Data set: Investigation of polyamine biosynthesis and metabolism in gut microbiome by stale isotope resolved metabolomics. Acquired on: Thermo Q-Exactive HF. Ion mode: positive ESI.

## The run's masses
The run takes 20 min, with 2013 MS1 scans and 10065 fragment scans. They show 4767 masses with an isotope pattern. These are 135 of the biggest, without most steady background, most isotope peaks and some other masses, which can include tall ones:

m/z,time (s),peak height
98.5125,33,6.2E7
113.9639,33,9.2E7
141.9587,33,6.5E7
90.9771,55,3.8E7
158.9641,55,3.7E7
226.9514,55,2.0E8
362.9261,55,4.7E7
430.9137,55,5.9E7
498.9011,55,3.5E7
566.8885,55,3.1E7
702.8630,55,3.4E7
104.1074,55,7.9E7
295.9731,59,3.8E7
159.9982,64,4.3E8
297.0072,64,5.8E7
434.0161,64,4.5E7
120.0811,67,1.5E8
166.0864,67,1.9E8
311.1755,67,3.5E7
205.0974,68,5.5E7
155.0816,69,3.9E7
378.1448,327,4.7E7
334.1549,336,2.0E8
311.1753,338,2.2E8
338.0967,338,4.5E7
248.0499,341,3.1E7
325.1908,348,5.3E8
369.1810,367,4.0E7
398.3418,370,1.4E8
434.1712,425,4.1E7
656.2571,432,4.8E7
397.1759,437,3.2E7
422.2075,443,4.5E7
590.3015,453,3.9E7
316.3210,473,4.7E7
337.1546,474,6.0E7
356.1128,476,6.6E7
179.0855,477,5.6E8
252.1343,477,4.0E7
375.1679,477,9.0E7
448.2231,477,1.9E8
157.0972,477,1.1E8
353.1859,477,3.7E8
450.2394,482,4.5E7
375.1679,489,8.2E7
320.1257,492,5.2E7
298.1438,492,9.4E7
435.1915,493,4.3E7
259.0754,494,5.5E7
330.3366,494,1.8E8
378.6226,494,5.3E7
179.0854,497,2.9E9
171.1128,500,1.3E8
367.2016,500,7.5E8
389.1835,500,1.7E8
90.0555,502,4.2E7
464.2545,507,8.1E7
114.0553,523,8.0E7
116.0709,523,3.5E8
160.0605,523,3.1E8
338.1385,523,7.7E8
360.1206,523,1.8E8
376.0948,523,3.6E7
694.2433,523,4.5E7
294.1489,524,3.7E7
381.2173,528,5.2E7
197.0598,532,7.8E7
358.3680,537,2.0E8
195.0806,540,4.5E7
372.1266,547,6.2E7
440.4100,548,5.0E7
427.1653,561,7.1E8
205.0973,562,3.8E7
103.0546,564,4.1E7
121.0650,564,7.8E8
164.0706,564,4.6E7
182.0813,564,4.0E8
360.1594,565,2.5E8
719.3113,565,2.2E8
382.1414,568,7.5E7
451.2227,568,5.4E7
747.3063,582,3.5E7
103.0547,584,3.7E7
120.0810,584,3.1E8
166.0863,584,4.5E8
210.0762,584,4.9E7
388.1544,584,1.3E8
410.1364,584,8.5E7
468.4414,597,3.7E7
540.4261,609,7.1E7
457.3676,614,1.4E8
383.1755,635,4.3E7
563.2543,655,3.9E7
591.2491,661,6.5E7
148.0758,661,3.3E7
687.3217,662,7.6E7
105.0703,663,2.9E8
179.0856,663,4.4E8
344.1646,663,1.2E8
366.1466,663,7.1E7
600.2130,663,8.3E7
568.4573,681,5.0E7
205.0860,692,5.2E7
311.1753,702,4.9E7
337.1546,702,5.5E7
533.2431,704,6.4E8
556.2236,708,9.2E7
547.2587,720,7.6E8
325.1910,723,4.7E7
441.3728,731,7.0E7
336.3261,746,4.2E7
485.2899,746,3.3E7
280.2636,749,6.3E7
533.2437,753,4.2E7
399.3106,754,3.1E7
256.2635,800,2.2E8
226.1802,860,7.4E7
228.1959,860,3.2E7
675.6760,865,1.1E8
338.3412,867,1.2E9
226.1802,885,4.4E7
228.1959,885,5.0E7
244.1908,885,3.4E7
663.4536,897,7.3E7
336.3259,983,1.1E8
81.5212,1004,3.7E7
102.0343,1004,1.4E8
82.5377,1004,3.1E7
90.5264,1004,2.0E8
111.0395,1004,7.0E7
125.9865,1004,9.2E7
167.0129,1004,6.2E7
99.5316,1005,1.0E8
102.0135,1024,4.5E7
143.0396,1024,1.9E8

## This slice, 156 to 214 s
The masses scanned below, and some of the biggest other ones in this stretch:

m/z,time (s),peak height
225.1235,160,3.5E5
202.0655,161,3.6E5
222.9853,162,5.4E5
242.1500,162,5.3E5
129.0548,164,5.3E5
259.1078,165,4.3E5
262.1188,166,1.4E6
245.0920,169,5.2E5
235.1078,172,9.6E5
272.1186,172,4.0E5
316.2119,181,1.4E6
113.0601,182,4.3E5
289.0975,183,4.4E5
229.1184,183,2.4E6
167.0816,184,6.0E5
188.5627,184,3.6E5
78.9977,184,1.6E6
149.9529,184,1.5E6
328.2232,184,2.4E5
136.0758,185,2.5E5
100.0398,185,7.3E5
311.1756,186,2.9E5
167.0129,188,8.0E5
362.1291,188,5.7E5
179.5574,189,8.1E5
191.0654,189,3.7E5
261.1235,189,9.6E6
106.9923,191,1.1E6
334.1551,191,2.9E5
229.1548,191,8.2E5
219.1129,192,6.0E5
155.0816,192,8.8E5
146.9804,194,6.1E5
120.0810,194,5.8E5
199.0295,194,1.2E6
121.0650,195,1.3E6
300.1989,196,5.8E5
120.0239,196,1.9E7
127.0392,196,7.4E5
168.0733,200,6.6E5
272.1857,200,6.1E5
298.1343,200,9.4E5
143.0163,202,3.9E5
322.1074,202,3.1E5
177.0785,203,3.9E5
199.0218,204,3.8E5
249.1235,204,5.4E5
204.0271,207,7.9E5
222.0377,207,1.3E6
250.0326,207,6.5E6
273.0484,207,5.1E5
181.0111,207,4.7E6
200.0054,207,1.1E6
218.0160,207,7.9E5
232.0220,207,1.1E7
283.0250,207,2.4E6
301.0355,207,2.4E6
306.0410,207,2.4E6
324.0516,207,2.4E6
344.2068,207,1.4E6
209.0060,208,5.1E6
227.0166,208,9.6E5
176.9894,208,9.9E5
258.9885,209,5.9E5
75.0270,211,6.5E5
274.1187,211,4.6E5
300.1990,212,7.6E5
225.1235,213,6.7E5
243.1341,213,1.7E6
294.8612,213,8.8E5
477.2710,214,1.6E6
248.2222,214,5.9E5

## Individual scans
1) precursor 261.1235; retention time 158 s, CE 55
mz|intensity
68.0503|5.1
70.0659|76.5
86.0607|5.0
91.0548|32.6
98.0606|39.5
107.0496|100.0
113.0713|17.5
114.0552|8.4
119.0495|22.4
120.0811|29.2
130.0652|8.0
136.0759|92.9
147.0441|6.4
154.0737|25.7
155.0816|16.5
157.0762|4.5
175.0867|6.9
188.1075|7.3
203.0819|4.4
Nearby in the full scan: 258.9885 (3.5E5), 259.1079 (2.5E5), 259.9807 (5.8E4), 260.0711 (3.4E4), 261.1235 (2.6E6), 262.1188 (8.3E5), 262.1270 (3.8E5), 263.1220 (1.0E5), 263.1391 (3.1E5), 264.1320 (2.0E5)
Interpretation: [M+H]+ of C14H16N2O3: cyclo(tyrosyl-prolyl), O=C1NC(Cc2ccc(O)cc2)C(=O)N2CCCC12, or an isomer much like it. Estimated probability 0.97. Class: Carboxylic acids and derivatives.
Annotated peaks: 203.0819 C11H11N2O2+ (loss of C3H6O); 188.1075 C12H14NO+ (loss of C2H3NO2); 175.0867 C10H11N2O+ (loss of C4H6O2); 157.0762 C10H9N2+ (loss of C4H8O3); 155.0816 C7H11N2O2+ (loss of C7H6O); 154.0737 C7H10N2O2+•; 147.0441 C9H7O2+ (loss of C5H10N2O); 136.0759 C8H10NO+ (loss of C6H7NO2); 130.0652 C9H8N+ (loss of C5H9NO3); 120.0811 C8H10N+ (loss of C6H7NO3); 119.0495 C8H7O+ (loss of C6H10N2O2); 114.0552 C5H8NO2+ (loss of C9H9NO); 113.0713 C5H9N2O+ (loss of C9H8O2); 107.0496 C7H7O+ (loss of C7H10N2O2); 98.0606 C5H8NO+ (loss of C9H9NO2); 91.0548 C7H7+ (loss of C7H10N2O3); 86.0607 C4H8NO+ (loss of C10H9NO2); 70.0659 C4H8N+ (loss of C10H9NO3); 68.0503 C4H6N+ (loss of C10H11NO3)

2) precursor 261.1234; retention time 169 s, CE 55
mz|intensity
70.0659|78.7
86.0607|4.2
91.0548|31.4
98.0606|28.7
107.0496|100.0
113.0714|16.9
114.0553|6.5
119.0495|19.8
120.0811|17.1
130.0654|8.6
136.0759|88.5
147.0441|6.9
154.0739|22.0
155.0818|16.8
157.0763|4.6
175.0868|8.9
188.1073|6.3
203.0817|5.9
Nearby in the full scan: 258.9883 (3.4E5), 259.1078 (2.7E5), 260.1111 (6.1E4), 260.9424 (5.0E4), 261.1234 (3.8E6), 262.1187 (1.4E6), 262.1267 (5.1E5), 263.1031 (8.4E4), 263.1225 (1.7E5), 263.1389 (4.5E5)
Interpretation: [M+H]+ of cyclo(tyrosyl-prolyl) (C14H16N2O3); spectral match. O=C1C(Cc2ccc(O)cc2)N=C(O)C2CCCN12. Compound class: Organic acids and derivatives > Carboxylic acids and derivatives.
Annotated peaks: 188.1073 C12H14NO+ (loss of C2H3NO2); 155.0818 C7H11N2O2+ (*C1N=C(O)C2CCCN2C1=O); 154.0739 C7H10N2O2+•; 147.0441 C9H7O2+ (loss of C5H10N2O); 136.0759 C8H10NO+ tyrosine immonium; 119.0495 C8H7O+ (loss of C6H10N2O2); 114.0553 C5H8NO2+ (loss of C9H9NO); 113.0714 C5H9N2O+ (loss of C9H8O2); 107.0496 C7H7O+ hydroxybenzyl; 98.0606 C5H8NO+ (loss of C9H9NO2); 91.0548 C7H7+ benzyl/tropylium; 70.0659 C4H8N+ pyrrolinium (proline/pyrrolidine immonium)

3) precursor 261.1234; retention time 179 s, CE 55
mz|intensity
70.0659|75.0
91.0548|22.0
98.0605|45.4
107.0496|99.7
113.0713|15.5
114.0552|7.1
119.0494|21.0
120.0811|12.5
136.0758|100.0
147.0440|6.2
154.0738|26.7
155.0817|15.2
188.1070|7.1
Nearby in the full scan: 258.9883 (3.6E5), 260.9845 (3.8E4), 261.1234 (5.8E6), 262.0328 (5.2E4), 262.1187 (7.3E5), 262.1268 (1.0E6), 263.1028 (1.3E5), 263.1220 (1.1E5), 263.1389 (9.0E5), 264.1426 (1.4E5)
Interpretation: [M+H]+ of cyclo(tyrosyl-prolyl) (C14H16N2O3); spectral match. c1(CC2N=C(O)C3CCCN3C2=O)ccc(O)cc1. (Organic acids and derivatives > Carboxylic acids and derivatives).
Annotated peaks: 188.1070 C12H14NO+ (loss of C2H3NO2); 155.0817 C7H11N2O2+ (*C1N=C(O)C2CCCN2C1=O); 154.0738 C7H10N2O2+•; 147.0440 C9H7O2+ (loss of C5H10N2O); 136.0758 C8H10NO+ tyrosine immonium; 119.0494 C8H7O+ (loss of C6H10N2O2); 114.0552 C5H8NO2+ (loss of C9H9NO); 113.0713 C5H9N2O+ (loss of C9H8O2); 107.0496 C7H7O+ hydroxybenzyl; 98.0605 C5H8NO+ (loss of C9H9NO2); 91.0548 C7H7+ benzyl/tropylium; 70.0659 C4H8N+ pyrrolinium (proline/pyrrolidine immonium)

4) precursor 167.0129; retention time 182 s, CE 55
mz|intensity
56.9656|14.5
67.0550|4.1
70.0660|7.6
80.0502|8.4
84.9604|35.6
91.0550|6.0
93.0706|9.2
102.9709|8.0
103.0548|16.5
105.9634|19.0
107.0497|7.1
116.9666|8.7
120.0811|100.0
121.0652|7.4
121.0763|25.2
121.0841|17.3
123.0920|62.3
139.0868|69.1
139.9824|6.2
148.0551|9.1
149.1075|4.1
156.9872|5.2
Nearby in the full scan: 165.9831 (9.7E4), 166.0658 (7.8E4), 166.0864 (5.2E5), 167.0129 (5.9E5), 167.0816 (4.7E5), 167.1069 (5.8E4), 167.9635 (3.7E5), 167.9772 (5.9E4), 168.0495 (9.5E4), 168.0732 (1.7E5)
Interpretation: No annotation.

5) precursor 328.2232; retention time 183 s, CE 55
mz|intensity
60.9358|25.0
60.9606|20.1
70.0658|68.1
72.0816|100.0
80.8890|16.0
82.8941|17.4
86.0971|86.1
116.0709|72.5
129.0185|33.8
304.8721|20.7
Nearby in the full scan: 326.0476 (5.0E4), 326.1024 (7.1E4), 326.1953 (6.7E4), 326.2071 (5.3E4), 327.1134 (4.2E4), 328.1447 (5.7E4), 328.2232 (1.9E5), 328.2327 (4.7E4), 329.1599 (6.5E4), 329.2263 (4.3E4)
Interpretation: Ion C16H30N3O4+, likely [M+H]+ of C16H29N3O4; structure open. Estimated probability 0.74.
Candidates for C16H29N3O4 [M+H]+, with the chance of each: Leu-Val-Pro, CC(C)CC(N)C(=O)NC(C(=O)N1CCCC1C(=O)O)C(C)C: 0.20; Ile-Val-Pro, CCC(C)C(N)C(=O)NC(C(=O)N1CCCC1C(=O)O)C(C)C: 0.18; Val-Ile-Pro, CCC(C)C(NC(=O)C(N)C(C)C)C(=O)N1CCCC1C(=O)O: 0.15; Val-Leu-Pro, CC(C)CC(NC(=O)C(N)C(C)C)C(=O)N1CCCC1C(=O)O: 0.12; CCCC(NC(=O)C(N)CC(C)C)C(=O)N1CCCC1C(=O)O (in silico): 0.03; other: 0.32
Annotated peaks: 129.0185 C5H5O4+ (loss of C11H25N3); 116.0709 C5H10NO2+; 86.0971 C5H12N+; 72.0816 C4H10N+; 70.0658 C4H8N+

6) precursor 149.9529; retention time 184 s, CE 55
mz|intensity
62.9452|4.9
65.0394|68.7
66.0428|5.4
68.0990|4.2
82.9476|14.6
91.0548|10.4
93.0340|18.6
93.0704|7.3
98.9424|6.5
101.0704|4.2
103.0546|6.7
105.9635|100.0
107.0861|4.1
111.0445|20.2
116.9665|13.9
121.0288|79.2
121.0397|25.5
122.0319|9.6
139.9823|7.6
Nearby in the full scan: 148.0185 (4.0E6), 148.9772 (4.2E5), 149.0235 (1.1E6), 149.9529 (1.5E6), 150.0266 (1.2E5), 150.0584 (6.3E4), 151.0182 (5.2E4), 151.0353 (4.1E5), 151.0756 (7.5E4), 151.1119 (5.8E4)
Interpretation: Neutral losses: CO2 to 105.9635.

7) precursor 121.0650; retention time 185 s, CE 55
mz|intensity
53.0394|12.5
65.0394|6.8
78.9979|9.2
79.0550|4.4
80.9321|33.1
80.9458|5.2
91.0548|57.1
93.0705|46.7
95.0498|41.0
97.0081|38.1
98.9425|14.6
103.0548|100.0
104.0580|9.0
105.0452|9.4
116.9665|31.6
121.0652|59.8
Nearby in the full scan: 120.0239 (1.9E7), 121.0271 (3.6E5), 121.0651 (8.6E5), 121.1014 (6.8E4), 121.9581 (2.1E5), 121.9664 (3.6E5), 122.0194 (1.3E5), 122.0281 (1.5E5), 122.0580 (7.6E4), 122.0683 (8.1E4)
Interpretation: The ion is C8H9O+. Estimated probability 0.99. Class: Benzene and substituted derivatives.
Annotated peaks: 121.0652 precursor; 103.0548 C8H7+ (loss of H2O); 95.0498 C6H7O+ (loss of C2H2); 93.0705 C7H9+ (loss of CO); 91.0548 C7H7+ (loss of CH2O); 79.0550 C6H7+ (loss of C2H2O); 65.0394 C5H5+ (loss of C3H4O); 53.0394 C4H5+ (loss of C4H4O)

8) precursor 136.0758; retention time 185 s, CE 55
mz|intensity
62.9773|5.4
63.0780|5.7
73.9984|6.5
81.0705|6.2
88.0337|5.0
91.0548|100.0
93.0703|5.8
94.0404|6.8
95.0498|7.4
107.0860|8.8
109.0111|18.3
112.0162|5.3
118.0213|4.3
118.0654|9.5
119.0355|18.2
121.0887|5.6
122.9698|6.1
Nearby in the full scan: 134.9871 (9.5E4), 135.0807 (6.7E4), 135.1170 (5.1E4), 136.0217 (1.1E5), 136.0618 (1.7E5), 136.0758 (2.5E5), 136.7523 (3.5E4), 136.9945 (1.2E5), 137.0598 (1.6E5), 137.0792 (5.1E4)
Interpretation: The ion is C8H10NO+. Estimated probability 0.99.
Annotated peaks: 118.0654 C8H8N+ (loss of H2O); 95.0498 C6H7O+ (loss of C2H3N); 93.0703 C7H9+ (loss of HNCO); 91.0548 C7H7+ (loss of CH3NO); 81.0705 C6H9+ (loss of C2HNO)

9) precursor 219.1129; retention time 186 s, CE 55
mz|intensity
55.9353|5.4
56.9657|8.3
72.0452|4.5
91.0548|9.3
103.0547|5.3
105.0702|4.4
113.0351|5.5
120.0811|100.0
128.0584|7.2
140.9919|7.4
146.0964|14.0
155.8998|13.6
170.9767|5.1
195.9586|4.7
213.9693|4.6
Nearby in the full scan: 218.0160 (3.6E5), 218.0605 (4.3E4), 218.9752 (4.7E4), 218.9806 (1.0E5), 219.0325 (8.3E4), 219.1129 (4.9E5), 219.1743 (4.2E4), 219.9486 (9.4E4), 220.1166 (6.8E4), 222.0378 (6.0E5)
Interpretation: Ion C12H15N2O2+, likely [M+H]+ of C12H14N2O2; structure open. Estimated probability 0.93. Class: Carboxylic acids and derivatives.
Candidates for C12H14N2O2 [M+H]+, with the chance of each: Cyclo(L-Phe-Ala), CC1NC(=O)C(Cc2ccccc2)NC1=O: 0.45; other: 0.55
Annotated peaks: 146.0964 C10H12N+ (loss of C2H3NO2); 120.0811 C8H10N+ (loss of C4H5NO2); 113.0351 C4H5N2O2+ (loss of C8H10); 105.0702 C8H9+ (loss of C4H6N2O2); 103.0547 C8H7+ (loss of C4H8N2O2); 91.0548 C7H7+ (loss of C5H8N2O2); 72.0452 C3H6NO+ (loss of C9H9NO)

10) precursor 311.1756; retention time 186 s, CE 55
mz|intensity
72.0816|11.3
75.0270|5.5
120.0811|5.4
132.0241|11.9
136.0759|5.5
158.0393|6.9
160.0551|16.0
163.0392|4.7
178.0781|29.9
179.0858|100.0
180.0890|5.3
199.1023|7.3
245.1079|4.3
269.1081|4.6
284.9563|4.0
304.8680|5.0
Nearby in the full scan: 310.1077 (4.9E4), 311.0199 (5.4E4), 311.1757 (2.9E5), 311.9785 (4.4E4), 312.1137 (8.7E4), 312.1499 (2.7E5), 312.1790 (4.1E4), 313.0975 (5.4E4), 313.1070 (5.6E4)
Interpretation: [M+H]+ of C19H22N2O2; best candidate, uncertain: NCCCCNC(=O)OCC1c2ccccc2-c2ccccc21. Estimated probability 0.62. Class: Fluorenes.
Candidates for C19H22N2O2 [M+H]+, with the chance of each: NCCCCNC(=O)OCC1c2ccccc2-c2ccccc21: 0.62; other: 0.38
Annotated peaks: 245.1079 C17H13N2+; 179.0858 C14H11+ (loss of C5H12N2O2); 178.0781 C14H10+•; 136.0759 C8H10NO+ (loss of C11H13NO); 120.0811 C8H10N+ (loss of C11H13NO2); 72.0816 C4H10N+

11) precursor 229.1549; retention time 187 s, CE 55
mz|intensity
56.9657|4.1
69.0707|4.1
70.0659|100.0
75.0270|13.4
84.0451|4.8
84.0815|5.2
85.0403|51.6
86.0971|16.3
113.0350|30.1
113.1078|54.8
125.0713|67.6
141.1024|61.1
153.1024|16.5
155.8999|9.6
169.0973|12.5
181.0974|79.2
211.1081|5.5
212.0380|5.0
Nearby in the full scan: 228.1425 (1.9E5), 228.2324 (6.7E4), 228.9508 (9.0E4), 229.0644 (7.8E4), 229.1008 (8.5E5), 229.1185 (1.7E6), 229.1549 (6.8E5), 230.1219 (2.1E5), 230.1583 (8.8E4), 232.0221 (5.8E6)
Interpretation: Best ion formula, uncertain: C11H21N2O3+. Estimated probability 0.81. Class: Carboxylic acids and derivatives. The spectrum may be mixed.
Annotated peaks: 181.0974 C9H13N2O2+; 169.0973 C8H13N2O2+ (loss of C3H8O); 153.1024 C8H13N2O+ (loss of C3H8O2); 141.1024 C7H13N2O+ (loss of C4H8O2); 125.0713 C6H9N2O+ (loss of C5H12O2); 113.1078 C6H13N2+ (loss of C5H8O3); 113.0350 C4H5N2O2+ (loss of C7H16O); 86.0971 C5H12N+ (loss of C6H9NO3); 85.0403 C3H5N2O+ (loss of C8H16O2); 84.0815 C5H10N+ (loss of C6H11NO3); 84.0451 C4H6NO+ (loss of C7H15NO2); 70.0659 C4H8N+ (loss of C7H13NO3); 69.0707 C5H9+ (loss of C6H12N2O3)

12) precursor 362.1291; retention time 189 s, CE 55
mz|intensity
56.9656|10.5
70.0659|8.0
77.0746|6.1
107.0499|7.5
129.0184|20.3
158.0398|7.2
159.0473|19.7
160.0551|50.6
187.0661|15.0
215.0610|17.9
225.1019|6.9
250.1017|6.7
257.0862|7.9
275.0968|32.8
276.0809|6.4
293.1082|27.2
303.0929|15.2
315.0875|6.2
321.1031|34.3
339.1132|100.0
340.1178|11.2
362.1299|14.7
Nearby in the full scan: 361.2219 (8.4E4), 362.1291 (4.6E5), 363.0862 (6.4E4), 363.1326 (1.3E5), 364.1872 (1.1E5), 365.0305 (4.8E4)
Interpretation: By mass alone: 107.0499 C7H7O+, 70.0659 C4H8N+.

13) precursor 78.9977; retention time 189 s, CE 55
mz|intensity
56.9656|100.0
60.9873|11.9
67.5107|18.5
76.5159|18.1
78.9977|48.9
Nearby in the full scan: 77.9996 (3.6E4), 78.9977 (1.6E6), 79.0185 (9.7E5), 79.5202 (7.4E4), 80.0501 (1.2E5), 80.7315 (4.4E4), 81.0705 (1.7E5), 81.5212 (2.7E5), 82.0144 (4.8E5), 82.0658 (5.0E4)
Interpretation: Likely inorganic or metal-containing ion. Estimated probability 0.80.

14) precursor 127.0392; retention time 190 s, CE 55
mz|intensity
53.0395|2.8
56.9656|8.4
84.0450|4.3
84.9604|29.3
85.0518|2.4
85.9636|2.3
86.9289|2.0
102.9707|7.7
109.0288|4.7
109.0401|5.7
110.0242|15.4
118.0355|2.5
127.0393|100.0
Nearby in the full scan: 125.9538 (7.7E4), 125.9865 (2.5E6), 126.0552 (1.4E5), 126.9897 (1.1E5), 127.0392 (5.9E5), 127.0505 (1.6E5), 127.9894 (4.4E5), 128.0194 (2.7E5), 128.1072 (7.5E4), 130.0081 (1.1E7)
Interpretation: Best ion formula, uncertain: C6H7O3+. This spectrum alone may not be enough to confirm it.

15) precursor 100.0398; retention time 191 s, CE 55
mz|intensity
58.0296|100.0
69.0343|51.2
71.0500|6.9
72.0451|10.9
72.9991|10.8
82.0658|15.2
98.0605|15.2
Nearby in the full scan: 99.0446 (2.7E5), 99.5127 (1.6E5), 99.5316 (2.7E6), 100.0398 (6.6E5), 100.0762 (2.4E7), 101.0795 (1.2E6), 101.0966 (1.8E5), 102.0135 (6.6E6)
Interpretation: Best ion formula, uncertain: C4H6NO2+. Estimated probability 0.63. The spectrum may be mixed.
Annotated peaks: 72.0451 C3H6NO+ (loss of CO); 58.0296 C2H4NO+ (loss of C2H2O)

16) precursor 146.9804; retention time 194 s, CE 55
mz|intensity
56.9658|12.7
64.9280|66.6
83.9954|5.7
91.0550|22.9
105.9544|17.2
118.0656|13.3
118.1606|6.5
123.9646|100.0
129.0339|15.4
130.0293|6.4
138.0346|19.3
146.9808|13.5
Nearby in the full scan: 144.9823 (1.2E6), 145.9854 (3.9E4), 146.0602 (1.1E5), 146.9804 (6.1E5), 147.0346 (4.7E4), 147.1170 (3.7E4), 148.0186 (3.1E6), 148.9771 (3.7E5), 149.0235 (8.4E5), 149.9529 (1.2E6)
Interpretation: Likely inorganic or metal-containing ion. Estimated probability 0.80.

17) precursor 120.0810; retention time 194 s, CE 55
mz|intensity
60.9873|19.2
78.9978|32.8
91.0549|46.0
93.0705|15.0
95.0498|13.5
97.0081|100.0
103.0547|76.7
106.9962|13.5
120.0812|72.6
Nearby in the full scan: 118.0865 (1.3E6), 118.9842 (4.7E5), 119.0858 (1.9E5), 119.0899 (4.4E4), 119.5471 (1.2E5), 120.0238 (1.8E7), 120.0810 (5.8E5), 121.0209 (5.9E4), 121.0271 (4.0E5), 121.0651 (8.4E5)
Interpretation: The ion is C8H10N+. Possibly formed in the source. The spectrum may be mixed.

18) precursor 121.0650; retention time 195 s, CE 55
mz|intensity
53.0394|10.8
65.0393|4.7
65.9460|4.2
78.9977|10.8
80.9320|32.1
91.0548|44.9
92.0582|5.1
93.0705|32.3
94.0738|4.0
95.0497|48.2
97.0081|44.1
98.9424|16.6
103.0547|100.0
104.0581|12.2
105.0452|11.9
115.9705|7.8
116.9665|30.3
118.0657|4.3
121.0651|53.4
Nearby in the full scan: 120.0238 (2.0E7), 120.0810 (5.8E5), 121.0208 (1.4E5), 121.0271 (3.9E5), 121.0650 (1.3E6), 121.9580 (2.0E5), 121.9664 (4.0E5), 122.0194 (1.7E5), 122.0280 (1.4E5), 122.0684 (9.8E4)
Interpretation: The ion is C8H9O+. Estimated probability 0.99. Class: Benzene and substituted derivatives.
Annotated peaks: 121.0651 precursor; 103.0547 C8H7+ (loss of H2O); 95.0497 C6H7O+ (loss of C2H2); 93.0705 C7H9+ (loss of CO); 91.0548 C7H7+ (loss of CH2O); 65.0393 C5H5+ (loss of C3H4O); 53.0394 C4H5+ (loss of C4H4O)

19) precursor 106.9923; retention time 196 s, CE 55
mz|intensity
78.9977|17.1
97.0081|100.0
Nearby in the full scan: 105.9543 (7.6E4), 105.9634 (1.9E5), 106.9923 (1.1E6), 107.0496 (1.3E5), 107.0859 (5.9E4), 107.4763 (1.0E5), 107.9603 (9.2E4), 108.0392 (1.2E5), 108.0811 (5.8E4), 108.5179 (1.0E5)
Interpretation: Reads as aluminium adduct ion (AlCH4O4+). Estimated probability 0.80.

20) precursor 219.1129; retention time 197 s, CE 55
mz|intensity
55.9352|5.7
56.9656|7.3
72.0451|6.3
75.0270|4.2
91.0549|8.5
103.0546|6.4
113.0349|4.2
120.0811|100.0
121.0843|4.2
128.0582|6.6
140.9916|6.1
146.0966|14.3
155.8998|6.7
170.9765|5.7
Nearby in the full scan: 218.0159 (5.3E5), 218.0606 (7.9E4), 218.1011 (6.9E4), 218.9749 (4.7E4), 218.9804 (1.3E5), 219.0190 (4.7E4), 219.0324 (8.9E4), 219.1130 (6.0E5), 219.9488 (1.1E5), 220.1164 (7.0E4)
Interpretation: Ion C12H15N2O2+, likely [M+H]+ of C12H14N2O2; structure open. Estimated probability 0.93. Class: Carboxylic acids and derivatives.
Candidates for C12H14N2O2 [M+H]+, with the chance of each: Cyclo(L-Phe-Ala), CC1NC(=O)C(Cc2ccccc2)NC1=O: 0.45; other: 0.55
Annotated peaks: 146.0966 C10H12N+ (loss of C2H3NO2); 120.0811 C8H10N+ (loss of C4H5NO2); 113.0349 C4H5N2O2+ (loss of C8H10); 103.0546 C8H7+ (loss of C4H8N2O2); 91.0549 C7H7+ (loss of C5H8N2O2); 72.0451 C3H6NO+ (loss of C9H9NO)

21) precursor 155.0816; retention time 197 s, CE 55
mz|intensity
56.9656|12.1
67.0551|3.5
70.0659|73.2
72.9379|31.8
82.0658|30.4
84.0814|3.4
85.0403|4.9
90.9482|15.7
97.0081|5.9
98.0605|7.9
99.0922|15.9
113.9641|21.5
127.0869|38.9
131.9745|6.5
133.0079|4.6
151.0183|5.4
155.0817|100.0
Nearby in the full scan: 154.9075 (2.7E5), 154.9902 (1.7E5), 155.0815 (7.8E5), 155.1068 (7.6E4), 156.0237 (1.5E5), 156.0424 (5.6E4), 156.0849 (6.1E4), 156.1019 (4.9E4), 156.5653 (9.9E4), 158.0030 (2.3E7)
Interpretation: [M+H]+ of C7H10N2O2; probably Cyclo-prolylglycine, O=C1NCC(=O)N2CCCC12 or a near isomer. Estimated probability 0.75.
Annotated peaks: 155.0817 precursor; 127.0869 C6H11N2O+ (loss of CO); 99.0922 C5H11N2+ (loss of C2O2); 98.0605 C5H8NO+ (loss of C2H3NO); 85.0403 C3H5N2O+ (loss of C4H6O); 84.0814 C5H10N+ (loss of C2HNO2); 82.0658 C5H8N+ (loss of C2H3NO2); 70.0659 C4H8N+ (loss of C3H3NO2); 67.0551 C5H7+ (loss of C2H4N2O2)

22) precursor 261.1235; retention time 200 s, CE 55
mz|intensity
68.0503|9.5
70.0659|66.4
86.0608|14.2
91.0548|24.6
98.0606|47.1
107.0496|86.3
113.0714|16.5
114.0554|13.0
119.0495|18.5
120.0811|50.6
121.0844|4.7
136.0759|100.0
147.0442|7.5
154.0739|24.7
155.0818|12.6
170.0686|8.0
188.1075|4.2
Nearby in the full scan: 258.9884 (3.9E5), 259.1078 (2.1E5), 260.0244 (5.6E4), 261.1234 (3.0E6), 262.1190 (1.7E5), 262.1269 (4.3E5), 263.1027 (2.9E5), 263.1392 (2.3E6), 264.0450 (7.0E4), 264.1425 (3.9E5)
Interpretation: Formula C14H16N2O3, ion [M+H]+. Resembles cyclo(tyrosyl-prolyl) (O=C1C(Cc2ccc(O)cc2)N=C(O)C2CCCN12) but not peak for peak; possibly an isomer. Belongs to Carboxylic acids and derivatives.
Annotated peaks: 188.1075 C12H14NO+ (loss of C2H3NO2); 155.0818 C7H11N2O2+ (loss of C7H6O); 154.0739 C7H10N2O2+•; 147.0442 C9H7O2+ (loss of C5H10N2O); 136.0759 C8H10NO+ (loss of C6H7NO2); 119.0495 C8H7O+ (loss of C6H10N2O2); 114.0554 C5H8NO2+ (loss of C9H9NO); 113.0714 C5H9N2O+ (loss of C9H8O2); 107.0496 C7H7O+ (loss of C7H10N2O2); 98.0606 C5H8NO+ (loss of C9H9NO2); 91.0548 C7H7+ (loss of C7H10N2O3); 70.0659 C4H8N+ (loss of C10H9NO3)

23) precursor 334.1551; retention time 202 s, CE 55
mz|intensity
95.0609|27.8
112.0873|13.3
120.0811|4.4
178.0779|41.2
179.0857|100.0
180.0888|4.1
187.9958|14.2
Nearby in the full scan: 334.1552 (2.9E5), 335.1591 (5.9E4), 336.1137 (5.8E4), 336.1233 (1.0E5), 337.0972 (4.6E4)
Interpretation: Ion C20H20N3O2+, likely [M+H]+ of C20H19N3O2; structure open. Estimated probability 0.97. Class: Fluorenes.
Annotated peaks: 179.0857 C14H11+ (loss of C6H9N3O2); 178.0779 C14H10+•; 120.0811 C8H10N+; 112.0873 C5H10N3+; 95.0609 C5H7N2+

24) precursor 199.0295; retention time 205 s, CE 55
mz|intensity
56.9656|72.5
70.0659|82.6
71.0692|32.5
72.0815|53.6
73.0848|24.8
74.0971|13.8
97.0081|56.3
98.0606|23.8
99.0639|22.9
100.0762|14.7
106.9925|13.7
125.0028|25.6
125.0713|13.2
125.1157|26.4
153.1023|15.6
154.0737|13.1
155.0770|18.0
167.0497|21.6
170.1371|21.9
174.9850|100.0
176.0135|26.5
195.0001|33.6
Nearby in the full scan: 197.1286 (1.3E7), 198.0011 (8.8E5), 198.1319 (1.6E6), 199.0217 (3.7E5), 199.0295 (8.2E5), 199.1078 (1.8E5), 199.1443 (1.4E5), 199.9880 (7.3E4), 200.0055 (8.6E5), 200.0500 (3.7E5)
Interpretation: Not annotated. The spectrum may be mixed.

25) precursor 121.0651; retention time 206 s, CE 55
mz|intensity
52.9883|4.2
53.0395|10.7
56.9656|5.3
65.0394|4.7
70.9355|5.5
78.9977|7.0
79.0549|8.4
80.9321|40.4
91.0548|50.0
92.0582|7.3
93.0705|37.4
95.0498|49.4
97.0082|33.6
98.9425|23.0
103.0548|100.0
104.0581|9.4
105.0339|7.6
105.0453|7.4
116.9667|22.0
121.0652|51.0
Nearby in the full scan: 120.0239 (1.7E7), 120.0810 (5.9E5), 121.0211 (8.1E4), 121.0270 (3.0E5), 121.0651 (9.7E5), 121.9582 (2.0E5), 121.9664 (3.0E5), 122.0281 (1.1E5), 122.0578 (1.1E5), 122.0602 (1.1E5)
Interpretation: The ion is C8H9O+. Estimated probability 0.99.
Annotated peaks: 121.0652 precursor; 105.0339 C7H5O+ (loss of CH4); 103.0548 C8H7+ (loss of H2O); 95.0498 C6H7O+ (loss of C2H2); 93.0705 C7H9+ (loss of CO); 91.0548 C7H7+ (loss of CH2O); 79.0549 C6H7+ (loss of C2H2O); 65.0394 C5H5+ (loss of C3H4O); 53.0395 C4H5+ (loss of C4H4O)

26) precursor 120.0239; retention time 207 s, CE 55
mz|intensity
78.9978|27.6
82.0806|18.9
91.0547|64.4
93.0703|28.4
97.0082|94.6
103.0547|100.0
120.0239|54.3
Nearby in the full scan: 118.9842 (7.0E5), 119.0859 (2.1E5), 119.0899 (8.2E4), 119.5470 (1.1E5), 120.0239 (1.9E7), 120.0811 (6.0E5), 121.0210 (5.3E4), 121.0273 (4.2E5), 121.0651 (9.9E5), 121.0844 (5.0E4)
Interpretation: Unassigned.

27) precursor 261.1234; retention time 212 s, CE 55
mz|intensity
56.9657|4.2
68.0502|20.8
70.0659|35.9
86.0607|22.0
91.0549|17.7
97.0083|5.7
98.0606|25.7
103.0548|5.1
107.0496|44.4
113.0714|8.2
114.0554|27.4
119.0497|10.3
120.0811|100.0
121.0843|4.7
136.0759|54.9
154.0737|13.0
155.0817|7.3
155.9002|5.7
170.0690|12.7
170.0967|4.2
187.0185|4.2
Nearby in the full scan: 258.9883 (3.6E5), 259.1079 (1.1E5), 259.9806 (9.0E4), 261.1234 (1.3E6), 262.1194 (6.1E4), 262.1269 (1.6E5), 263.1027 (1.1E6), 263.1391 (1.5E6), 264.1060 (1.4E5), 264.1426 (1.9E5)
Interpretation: Ion C14H17N2O3+, likely [M+H]+ of C14H16N2O3; structure open. Estimated probability 0.92. Class: Carboxylic acids and derivatives.
Annotated peaks: 170.0967 C12H12N+ (loss of C2H5NO3); 170.0690 C7H10N2O3+•; 155.0817 C7H11N2O2+ (loss of C7H6O); 154.0737 C7H10N2O2+•; 136.0759 C8H10NO+ (loss of C6H7NO2); 120.0811 C8H10N+ (loss of C6H7NO3); 119.0497 C8H7O+ (loss of C6H10N2O2); 114.0554 C5H8NO2+ (loss of C9H9NO); 113.0714 C5H9N2O+ (loss of C9H8O2); 107.0496 C7H7O+ (loss of C7H10N2O2); 103.0548 C8H7+ (loss of C6H10N2O3); 98.0606 C5H8NO+ (loss of C9H9NO2); 91.0549 C7H7+ (loss of C7H10N2O3); 86.0607 C4H8NO+ (loss of C10H9NO2); 70.0659 C4H8N+ (loss of C10H9NO3); 68.0502 C4H6N+ (loss of C10H11NO3)

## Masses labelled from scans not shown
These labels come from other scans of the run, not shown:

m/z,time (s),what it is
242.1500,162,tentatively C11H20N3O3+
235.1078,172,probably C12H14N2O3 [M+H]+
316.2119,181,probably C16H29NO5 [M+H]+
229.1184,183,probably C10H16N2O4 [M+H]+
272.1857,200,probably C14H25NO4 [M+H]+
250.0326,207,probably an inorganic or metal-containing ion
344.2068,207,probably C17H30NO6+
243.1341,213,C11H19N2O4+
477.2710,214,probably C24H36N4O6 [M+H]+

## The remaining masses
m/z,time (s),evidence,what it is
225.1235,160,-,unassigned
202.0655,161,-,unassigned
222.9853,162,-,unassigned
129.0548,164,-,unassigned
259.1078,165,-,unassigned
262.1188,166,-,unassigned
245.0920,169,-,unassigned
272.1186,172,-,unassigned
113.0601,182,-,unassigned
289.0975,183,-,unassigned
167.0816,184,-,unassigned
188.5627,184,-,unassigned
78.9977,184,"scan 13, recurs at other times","probably an inorganic or metal-containing ion (perhaps background, or a peak's tail)"
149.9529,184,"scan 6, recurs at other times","unassigned (perhaps background, or a peak's tail)"
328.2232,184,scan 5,probably C16H29N3O4 [M+H]+
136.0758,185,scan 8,C8H10NO+
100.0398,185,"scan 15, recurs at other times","tentatively C4H6NO2+ (the spectrum may be mixed) (perhaps background, or a peak's tail)"
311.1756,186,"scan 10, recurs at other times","tentatively NCCCCNC(=O)OCC1c2ccccc2-c2ccccc21, C19H22N2O2 [M+H]+ (perhaps background, or a peak's tail)"
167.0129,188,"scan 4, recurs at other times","unassigned (perhaps background, or a peak's tail)"
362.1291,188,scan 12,unassigned
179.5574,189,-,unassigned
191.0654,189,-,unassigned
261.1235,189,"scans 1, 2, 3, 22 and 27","cyclo(tyrosyl-prolyl) or an isomer, C14H16N2O3 [M+H]+"
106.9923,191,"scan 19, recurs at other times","probably an aluminium adduct ion (perhaps background, or a peak's tail)"
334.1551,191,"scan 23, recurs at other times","probably C20H19N3O2 [M+H]+ (perhaps background, or a peak's tail)"
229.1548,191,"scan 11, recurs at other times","tentatively C11H21N2O3+ (the spectrum may be mixed) (perhaps background, or a peak's tail)"
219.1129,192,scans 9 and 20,probably C12H14N2O2 [M+H]+
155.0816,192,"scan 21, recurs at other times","likely Cyclo-prolylglycine or an isomer, C7H10N2O2 [M+H]+ (perhaps background, or a peak's tail)"
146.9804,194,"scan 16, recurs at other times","probably an inorganic or metal-containing ion (perhaps background, or a peak's tail)"
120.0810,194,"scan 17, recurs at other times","probably C8H10N+ (the spectrum may be mixed) (perhaps background, or a peak's tail)"
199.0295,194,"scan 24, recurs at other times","unassigned (perhaps background, or a peak's tail)"
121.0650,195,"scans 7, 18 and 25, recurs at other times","C8H9O+ (perhaps background, or a peak's tail)"
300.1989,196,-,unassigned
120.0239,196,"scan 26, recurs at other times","unassigned (perhaps background, or a peak's tail)"
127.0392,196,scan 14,tentatively C6H7O3+
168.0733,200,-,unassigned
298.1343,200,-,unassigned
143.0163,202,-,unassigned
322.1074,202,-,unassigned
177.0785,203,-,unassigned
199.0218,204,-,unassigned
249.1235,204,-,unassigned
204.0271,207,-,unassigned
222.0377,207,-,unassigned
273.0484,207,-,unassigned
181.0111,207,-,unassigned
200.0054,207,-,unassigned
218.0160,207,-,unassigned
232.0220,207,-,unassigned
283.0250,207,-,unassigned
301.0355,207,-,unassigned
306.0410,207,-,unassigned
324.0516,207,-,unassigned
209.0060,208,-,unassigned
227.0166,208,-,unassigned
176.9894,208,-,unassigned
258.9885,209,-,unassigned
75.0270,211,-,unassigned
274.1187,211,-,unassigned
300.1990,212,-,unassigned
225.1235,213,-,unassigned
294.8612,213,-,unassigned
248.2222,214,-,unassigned